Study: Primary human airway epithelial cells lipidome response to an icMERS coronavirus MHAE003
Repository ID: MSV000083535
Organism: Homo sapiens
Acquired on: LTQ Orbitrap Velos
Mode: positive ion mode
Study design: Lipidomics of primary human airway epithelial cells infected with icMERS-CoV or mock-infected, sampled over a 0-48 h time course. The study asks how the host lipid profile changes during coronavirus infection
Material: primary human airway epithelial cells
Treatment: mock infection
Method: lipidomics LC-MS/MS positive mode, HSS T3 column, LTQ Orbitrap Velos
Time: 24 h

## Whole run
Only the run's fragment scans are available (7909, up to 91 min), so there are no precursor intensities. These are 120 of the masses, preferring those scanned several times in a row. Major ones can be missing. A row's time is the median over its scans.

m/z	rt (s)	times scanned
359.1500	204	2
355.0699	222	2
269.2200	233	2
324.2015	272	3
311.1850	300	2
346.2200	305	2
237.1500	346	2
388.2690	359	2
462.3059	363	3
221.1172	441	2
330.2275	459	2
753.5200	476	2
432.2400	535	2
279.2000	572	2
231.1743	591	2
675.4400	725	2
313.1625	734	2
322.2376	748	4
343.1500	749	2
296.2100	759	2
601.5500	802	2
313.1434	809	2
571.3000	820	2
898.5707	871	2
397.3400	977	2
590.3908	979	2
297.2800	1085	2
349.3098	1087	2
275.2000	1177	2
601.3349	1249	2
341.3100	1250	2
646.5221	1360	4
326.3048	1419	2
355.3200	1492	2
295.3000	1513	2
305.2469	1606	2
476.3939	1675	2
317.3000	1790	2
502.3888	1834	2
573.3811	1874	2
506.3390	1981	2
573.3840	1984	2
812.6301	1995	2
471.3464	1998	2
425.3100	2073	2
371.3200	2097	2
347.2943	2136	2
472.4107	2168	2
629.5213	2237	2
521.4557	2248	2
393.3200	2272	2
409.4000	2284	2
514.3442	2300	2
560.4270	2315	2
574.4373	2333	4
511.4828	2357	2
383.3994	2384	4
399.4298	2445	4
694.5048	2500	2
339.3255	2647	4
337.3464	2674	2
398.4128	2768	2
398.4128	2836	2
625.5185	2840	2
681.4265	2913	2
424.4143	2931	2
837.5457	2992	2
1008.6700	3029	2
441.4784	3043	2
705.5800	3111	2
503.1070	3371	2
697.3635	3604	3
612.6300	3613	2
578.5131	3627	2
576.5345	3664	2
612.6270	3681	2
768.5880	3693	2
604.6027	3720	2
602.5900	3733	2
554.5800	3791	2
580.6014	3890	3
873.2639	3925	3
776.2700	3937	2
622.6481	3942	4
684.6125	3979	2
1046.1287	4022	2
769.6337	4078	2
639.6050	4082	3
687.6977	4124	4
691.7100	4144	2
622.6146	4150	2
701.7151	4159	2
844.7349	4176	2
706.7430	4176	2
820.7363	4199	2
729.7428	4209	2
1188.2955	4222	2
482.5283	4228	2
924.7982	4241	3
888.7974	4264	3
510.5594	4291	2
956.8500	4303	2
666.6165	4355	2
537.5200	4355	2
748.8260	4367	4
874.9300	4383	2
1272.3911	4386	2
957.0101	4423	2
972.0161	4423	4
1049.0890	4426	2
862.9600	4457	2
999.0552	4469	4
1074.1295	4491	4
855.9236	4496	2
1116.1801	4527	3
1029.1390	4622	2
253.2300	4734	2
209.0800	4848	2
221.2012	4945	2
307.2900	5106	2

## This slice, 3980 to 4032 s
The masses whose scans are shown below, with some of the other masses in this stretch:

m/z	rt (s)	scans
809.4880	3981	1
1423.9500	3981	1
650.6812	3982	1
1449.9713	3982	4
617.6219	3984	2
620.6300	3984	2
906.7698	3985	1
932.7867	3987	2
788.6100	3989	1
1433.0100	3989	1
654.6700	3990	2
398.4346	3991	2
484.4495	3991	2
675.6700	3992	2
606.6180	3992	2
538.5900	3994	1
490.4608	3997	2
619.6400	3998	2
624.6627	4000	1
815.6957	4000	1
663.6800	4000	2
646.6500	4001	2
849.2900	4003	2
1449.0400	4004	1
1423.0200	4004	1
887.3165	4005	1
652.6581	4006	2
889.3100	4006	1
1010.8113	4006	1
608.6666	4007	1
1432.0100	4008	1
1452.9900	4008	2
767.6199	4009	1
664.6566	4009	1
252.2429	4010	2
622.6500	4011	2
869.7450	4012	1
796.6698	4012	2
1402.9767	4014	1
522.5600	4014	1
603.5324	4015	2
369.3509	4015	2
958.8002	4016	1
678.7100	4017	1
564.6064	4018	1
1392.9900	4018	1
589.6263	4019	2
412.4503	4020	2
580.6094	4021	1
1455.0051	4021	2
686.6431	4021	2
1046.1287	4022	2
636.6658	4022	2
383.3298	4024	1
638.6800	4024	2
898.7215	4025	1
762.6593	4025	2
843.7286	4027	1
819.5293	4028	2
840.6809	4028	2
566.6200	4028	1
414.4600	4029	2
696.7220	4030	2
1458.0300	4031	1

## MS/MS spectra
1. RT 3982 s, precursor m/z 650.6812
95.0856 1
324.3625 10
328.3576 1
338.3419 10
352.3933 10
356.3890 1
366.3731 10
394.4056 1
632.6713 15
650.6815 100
C43H88NO2+; most likely C43H87NO2 as [M+H]+. No structure assigned.
Annotated peaks:
- m/z 650.6815 C43H88NO2+ (precursor)
- m/z 632.6713 C43H86NO+
- m/z 394.4056 C26H52NO+
- m/z 366.3731 C24H48NO+
- m/z 356.3890 C23H50NO+
- m/z 352.3933 C24H50N+
- m/z 338.3419 C22H44NO+
- m/z 328.3576 C21H46NO+
- m/z 324.3625 C22H46N+
- m/z 95.0856 C7H11+

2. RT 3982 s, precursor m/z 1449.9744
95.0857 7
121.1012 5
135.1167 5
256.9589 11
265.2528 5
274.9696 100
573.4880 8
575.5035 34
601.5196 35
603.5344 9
Ion formula probably C79H144NaO17P2+.
Annotated peaks:
- m/z 274.9696 C3H10NaO9P2+
- m/z 265.2528 C18H33O+
- m/z 256.9589 C3H8NaO8P2+
- m/z 135.1167 C10H15+
- m/z 121.1012 C9H13+
- m/z 95.0857 C7H11+

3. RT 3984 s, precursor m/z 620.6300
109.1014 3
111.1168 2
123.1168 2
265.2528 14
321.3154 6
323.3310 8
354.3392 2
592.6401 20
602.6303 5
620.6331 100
Reads as inorganic or metal-containing ion. This scan alone may not settle the call.

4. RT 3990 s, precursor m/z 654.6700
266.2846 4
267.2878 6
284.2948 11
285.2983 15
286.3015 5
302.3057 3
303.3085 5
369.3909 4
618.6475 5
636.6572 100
Reads as inorganic or metal-containing ion. This scan alone may not settle the call.

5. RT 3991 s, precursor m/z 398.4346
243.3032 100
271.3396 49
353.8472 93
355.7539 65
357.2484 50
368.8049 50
Composition C26H56NO+; not identified further. This scan alone may not settle the call. Some main peaks are unassigned, so the spectrum may be mixed.

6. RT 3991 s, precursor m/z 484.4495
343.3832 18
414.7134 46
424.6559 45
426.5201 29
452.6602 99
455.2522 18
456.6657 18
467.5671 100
Ion formula probably C33H58NO+. This scan alone may not settle the call.

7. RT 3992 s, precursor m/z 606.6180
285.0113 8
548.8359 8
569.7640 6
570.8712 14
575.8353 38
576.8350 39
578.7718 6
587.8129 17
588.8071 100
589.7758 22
Ion formula probably C40H80NO2+. This scan alone may not settle the call.

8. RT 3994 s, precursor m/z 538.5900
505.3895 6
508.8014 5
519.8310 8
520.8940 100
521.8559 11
Ion formula probably C36H76NO+. This scan alone may not settle the call.

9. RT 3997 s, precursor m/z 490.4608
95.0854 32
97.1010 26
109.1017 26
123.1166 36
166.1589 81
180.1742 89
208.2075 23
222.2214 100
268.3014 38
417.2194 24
Tentatively the lipid Cer 32:2;O2 (C32H61NO3, [M+H-H2O]+).
Annotated peaks:
- m/z 268.3014 C18H38N+
- m/z 222.2214 C15H28N+
- m/z 208.2075 C14H26N+
- m/z 180.1742 C12H22N+
- m/z 166.1589 C11H20N+
- m/z 123.1166 C9H15+
- m/z 109.1017 C8H13+
- m/z 97.1010 C7H13+
- m/z 95.0854 C7H11+

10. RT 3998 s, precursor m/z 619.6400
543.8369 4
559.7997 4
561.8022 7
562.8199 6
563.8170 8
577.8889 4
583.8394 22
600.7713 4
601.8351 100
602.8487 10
Composition C42H83O2+; not identified further. This scan alone may not settle the call.

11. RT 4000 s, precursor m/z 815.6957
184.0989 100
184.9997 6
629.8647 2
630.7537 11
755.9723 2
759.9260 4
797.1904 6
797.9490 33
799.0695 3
C47H96N2O6P+; most likely C47H95N2O6P as [M+H]+. No structure assigned. This scan alone may not settle the call.
Annotated peaks:
- m/z 184.9997 C7H6O4P+
- m/z 184.0989 C12H12N2+•

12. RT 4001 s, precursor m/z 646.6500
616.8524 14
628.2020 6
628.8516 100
Ion formula probably C43H84NO2+. This scan alone may not settle the call. Some main peaks are unassigned, so the spectrum may be mixed.

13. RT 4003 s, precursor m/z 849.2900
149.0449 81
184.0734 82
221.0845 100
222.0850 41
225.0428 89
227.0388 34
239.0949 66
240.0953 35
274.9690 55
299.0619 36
No confident formula. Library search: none.

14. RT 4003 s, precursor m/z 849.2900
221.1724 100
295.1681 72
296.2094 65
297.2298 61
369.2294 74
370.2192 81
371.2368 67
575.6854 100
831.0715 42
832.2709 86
Reads as siloxane background ion. This scan alone may not settle the call.

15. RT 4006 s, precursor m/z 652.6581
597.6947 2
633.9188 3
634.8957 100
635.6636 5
Composition C42H86NO3+; not identified further. This scan alone may not settle the call.

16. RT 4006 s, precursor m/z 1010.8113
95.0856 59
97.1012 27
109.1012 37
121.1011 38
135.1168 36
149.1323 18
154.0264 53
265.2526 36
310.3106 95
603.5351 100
C59H113NO9P+; most likely C59H112NO9P as [M+H]+. No structure assigned.
Annotated peaks:
- m/z 603.5351 C39H71O4+
- m/z 310.3106 C20H40NO+
- m/z 265.2526 C18H33O+
- m/z 154.0264 C3H9NO4P+
- m/z 149.1323 C11H17+
- m/z 135.1168 C10H15+
- m/z 121.1011 C9H13+
- m/z 109.1012 C8H13+
- m/z 97.1012 C7H13+
- m/z 95.0856 C7H11+
Candidates for C59H112NO9P [M+H]+, with the chance of each:
- CCCCCCCCC=CCCCCCCCC(=O)OCC(COP(=O)(O)OCCNC(=O)CCCCCCCCCCCCCCCCC)OC(=O)CCCCCCCC=CCCCCCCCC, p=43%
- not listed, p=57%

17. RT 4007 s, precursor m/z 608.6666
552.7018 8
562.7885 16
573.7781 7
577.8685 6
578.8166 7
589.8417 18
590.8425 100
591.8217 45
Ion formula probably C41H86NO+. This scan alone may not settle the call.

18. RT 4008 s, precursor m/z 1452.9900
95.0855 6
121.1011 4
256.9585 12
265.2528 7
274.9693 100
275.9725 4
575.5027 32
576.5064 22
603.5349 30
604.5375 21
Tentatively the lipid CL 70:4 (C79H146O17P2, [M+Na]+). What was isolated is the M+1 isotope of that ion.

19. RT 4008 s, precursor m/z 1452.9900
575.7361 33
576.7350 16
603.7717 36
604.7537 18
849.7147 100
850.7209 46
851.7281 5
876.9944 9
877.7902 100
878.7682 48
Ion formula probably C79H146NaO17P2+. What was isolated is the M+1 isotope of that ion.

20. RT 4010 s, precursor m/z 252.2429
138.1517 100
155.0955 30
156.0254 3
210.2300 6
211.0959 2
Composition C15H30N3+; not identified further. This scan alone may not settle the call. Some main peaks are unassigned, so the spectrum may be mixed.

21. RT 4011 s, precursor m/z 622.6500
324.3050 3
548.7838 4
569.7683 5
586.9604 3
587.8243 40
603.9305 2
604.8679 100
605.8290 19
Composition C41H84NO2+; not identified further. This scan alone may not settle the call.

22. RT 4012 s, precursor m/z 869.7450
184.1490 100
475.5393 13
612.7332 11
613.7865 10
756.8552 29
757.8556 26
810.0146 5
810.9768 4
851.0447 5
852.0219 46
Ion formula probably C51H102N2O6P+. This scan alone may not settle the call. Some main peaks are unassigned, so the spectrum may be mixed.

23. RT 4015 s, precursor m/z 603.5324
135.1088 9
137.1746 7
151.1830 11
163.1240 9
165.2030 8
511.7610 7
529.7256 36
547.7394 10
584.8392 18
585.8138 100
Composition C39H71O4+; not identified further. This scan alone may not settle the call.

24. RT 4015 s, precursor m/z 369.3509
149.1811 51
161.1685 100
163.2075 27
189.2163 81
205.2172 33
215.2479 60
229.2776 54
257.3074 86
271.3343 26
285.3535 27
Composition C27H45+; not identified further. This scan alone may not settle the call. Some main peaks are unassigned, so the spectrum may be mixed.

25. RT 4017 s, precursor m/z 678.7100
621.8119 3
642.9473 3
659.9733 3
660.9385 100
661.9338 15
Reads as inorganic or metal-containing ion. This scan alone may not settle the call.

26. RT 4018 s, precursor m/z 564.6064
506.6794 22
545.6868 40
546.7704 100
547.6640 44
Ion formula probably C38H78NO+.

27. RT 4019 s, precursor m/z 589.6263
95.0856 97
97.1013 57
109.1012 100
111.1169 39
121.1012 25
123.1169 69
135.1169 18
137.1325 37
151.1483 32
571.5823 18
Candidate ion formulas, none certain: C41H81O+, score 0.78. Top candidate: [M+H]+ of C41H80O. If C41H81O+: fragments: 151.1483 C11H19+, 137.1325 C10H17+, 135.1169 C10H15+, 123.1169 C9H15+, 121.1012 C9H13+, 111.1169 C8H15+, 109.1012 C8H13+, 97.1013 C7H13+, 95.0856 C7H11+. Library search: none.

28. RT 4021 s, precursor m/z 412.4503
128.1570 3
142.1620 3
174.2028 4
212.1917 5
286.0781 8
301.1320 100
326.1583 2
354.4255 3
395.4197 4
Ion formula probably C27H58NO+. Some main peaks are unassigned, so the spectrum may be mixed.

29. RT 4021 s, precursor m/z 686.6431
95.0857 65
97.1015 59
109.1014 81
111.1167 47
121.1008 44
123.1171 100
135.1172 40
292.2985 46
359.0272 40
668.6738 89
Small ions: 135.1172 C10H15+, 123.1171 C9H15+, 121.1008 C9H13+, 111.1167 C8H15+, 109.1014 C8H13+, 97.1015 C7H13+, 95.0857 C7H11+. No confident formula. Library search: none.

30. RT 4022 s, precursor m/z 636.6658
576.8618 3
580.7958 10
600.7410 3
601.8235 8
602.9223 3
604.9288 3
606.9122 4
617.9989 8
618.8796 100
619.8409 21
Composition C42H86NO2+; not identified further. This scan alone may not settle the call.

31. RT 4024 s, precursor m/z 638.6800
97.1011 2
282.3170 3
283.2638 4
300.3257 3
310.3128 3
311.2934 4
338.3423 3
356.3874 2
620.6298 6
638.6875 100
Small ions: 97.1011 C7H13+. No confident formula. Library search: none.

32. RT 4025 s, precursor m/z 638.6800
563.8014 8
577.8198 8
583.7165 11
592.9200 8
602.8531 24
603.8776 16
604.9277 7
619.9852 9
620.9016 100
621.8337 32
Ion formula probably C42H88NO2+. This scan alone may not settle the call.

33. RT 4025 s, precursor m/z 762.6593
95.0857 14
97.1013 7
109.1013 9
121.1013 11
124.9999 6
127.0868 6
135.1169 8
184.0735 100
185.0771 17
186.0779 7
Small ions: 135.1169 C10H15+, 121.1013 C9H13+, 109.1013 C8H13+, 97.1013 C7H13+, 95.0857 C7H11+. No confident formula. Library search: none.

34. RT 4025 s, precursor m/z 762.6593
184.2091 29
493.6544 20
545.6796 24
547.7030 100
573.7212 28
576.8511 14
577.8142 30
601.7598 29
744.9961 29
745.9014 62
Composition C47H88NO6+; not identified further. This scan alone may not settle the call. Some main peaks are unassigned, so the spectrum may be mixed.

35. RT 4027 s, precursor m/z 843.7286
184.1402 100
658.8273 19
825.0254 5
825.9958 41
Composition C49H100N2O6P+; not identified further. This scan alone may not settle the call. Some main peaks are unassigned, so the spectrum may be mixed.

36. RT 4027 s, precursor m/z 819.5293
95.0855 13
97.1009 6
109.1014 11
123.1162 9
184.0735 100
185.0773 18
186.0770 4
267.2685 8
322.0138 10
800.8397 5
Small ions: 109.1014 C8H13+, 97.1009 C7H13+, 95.0855 C7H11+. No confident formula. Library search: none.

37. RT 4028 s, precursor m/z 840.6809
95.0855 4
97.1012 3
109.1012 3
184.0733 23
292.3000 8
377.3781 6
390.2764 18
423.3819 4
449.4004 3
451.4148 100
Tentatively the lipid PE O-44:3 (C49H94NO7P, [M+H]+).
Annotated peaks:
- m/z 451.4148 C29H55O3+
- m/z 423.3819 C27H51O3+
- m/z 390.2764 C20H41NO4P+
- m/z 377.3781 C26H49O+
- m/z 292.3000 C20H38N+
- m/z 184.0733 C5H15NO4P+
- m/z 95.0855 C7H11+

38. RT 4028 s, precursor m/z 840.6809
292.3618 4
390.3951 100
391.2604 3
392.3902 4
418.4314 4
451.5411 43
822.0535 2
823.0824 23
Composition C49H95NO7P+; not identified further. This scan alone may not settle the call. Some main peaks are unassigned, so the spectrum may be mixed.

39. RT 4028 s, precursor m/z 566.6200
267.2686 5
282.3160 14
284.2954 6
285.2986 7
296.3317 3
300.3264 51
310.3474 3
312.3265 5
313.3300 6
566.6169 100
Candidate ion formulas, none certain: C38H80NO+, score 0.50. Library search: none.

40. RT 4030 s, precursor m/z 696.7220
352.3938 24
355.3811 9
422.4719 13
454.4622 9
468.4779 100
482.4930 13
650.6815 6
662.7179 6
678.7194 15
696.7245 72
Candidate ion formulas, none certain: C45H94NO3+, score 0.45. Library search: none.

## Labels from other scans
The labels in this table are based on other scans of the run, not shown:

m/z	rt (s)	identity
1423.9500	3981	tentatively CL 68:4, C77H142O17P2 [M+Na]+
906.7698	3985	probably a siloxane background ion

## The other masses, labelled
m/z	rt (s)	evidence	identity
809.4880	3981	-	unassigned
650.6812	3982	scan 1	probably C43H87NO2 [M+H]+
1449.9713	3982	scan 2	tentatively C79H144NaO17P2+
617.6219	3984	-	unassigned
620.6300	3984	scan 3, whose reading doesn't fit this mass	unassigned
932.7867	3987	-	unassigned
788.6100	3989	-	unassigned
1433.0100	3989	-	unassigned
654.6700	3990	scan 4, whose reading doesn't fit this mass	unassigned
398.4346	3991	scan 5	probably C26H56NO+ (the spectrum may be mixed)
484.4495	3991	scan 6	tentatively C33H58NO+
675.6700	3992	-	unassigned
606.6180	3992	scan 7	tentatively C40H80NO2+
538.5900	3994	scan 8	tentatively C36H76NO+
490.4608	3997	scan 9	tentatively Cer 32:2;O2, C32H61NO3 [M+H-H2O]+
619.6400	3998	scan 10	probably C42H83O2+
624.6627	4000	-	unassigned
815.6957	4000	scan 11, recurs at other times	probably C47H95N2O6P [M+H]+ (perhaps background, or a peak's tail)
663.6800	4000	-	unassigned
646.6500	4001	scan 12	tentatively C43H84NO2+ (the spectrum may be mixed)
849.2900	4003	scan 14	probably a siloxane background ion
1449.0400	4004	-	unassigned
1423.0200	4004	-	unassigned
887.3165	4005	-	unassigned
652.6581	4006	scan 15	probably C42H86NO3+
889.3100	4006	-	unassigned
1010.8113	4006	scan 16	probably C59H112NO9P [M+H]+
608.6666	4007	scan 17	tentatively C41H86NO+
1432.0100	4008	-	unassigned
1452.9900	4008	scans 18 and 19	perhaps an isotope peak of C79H146NaO17P2+
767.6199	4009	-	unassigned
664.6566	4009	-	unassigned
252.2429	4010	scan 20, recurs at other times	probably C15H30N3+ (the spectrum may be mixed) (perhaps background, or a peak's tail)
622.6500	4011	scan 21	probably C41H84NO2+
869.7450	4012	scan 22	tentatively C51H102N2O6P+ (the spectrum may be mixed)
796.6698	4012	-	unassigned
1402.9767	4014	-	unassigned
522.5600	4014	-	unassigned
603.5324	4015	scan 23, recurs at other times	probably C39H71O4+ (perhaps background, or a peak's tail)
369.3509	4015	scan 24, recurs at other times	probably C27H45+ (the spectrum may be mixed) (perhaps background, or a peak's tail)
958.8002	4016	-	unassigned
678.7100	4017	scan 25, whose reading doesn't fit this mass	unassigned
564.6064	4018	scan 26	tentatively C38H78NO+
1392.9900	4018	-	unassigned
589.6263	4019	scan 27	unassigned
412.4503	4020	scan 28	tentatively C27H58NO+ (the spectrum may be mixed)
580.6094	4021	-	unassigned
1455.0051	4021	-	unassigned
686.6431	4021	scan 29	unassigned
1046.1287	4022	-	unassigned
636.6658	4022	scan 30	probably C42H86NO2+
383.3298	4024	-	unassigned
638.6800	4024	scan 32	tentatively C42H88NO2+
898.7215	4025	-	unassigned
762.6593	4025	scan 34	probably C47H88NO6+ (the spectrum may be mixed)
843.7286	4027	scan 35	probably C49H100N2O6P+ (the spectrum may be mixed)
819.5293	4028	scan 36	unassigned
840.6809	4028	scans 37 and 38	tentatively PE O-44:3, C49H94NO7P [M+H]+
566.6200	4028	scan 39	unassigned
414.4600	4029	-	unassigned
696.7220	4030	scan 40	unassigned
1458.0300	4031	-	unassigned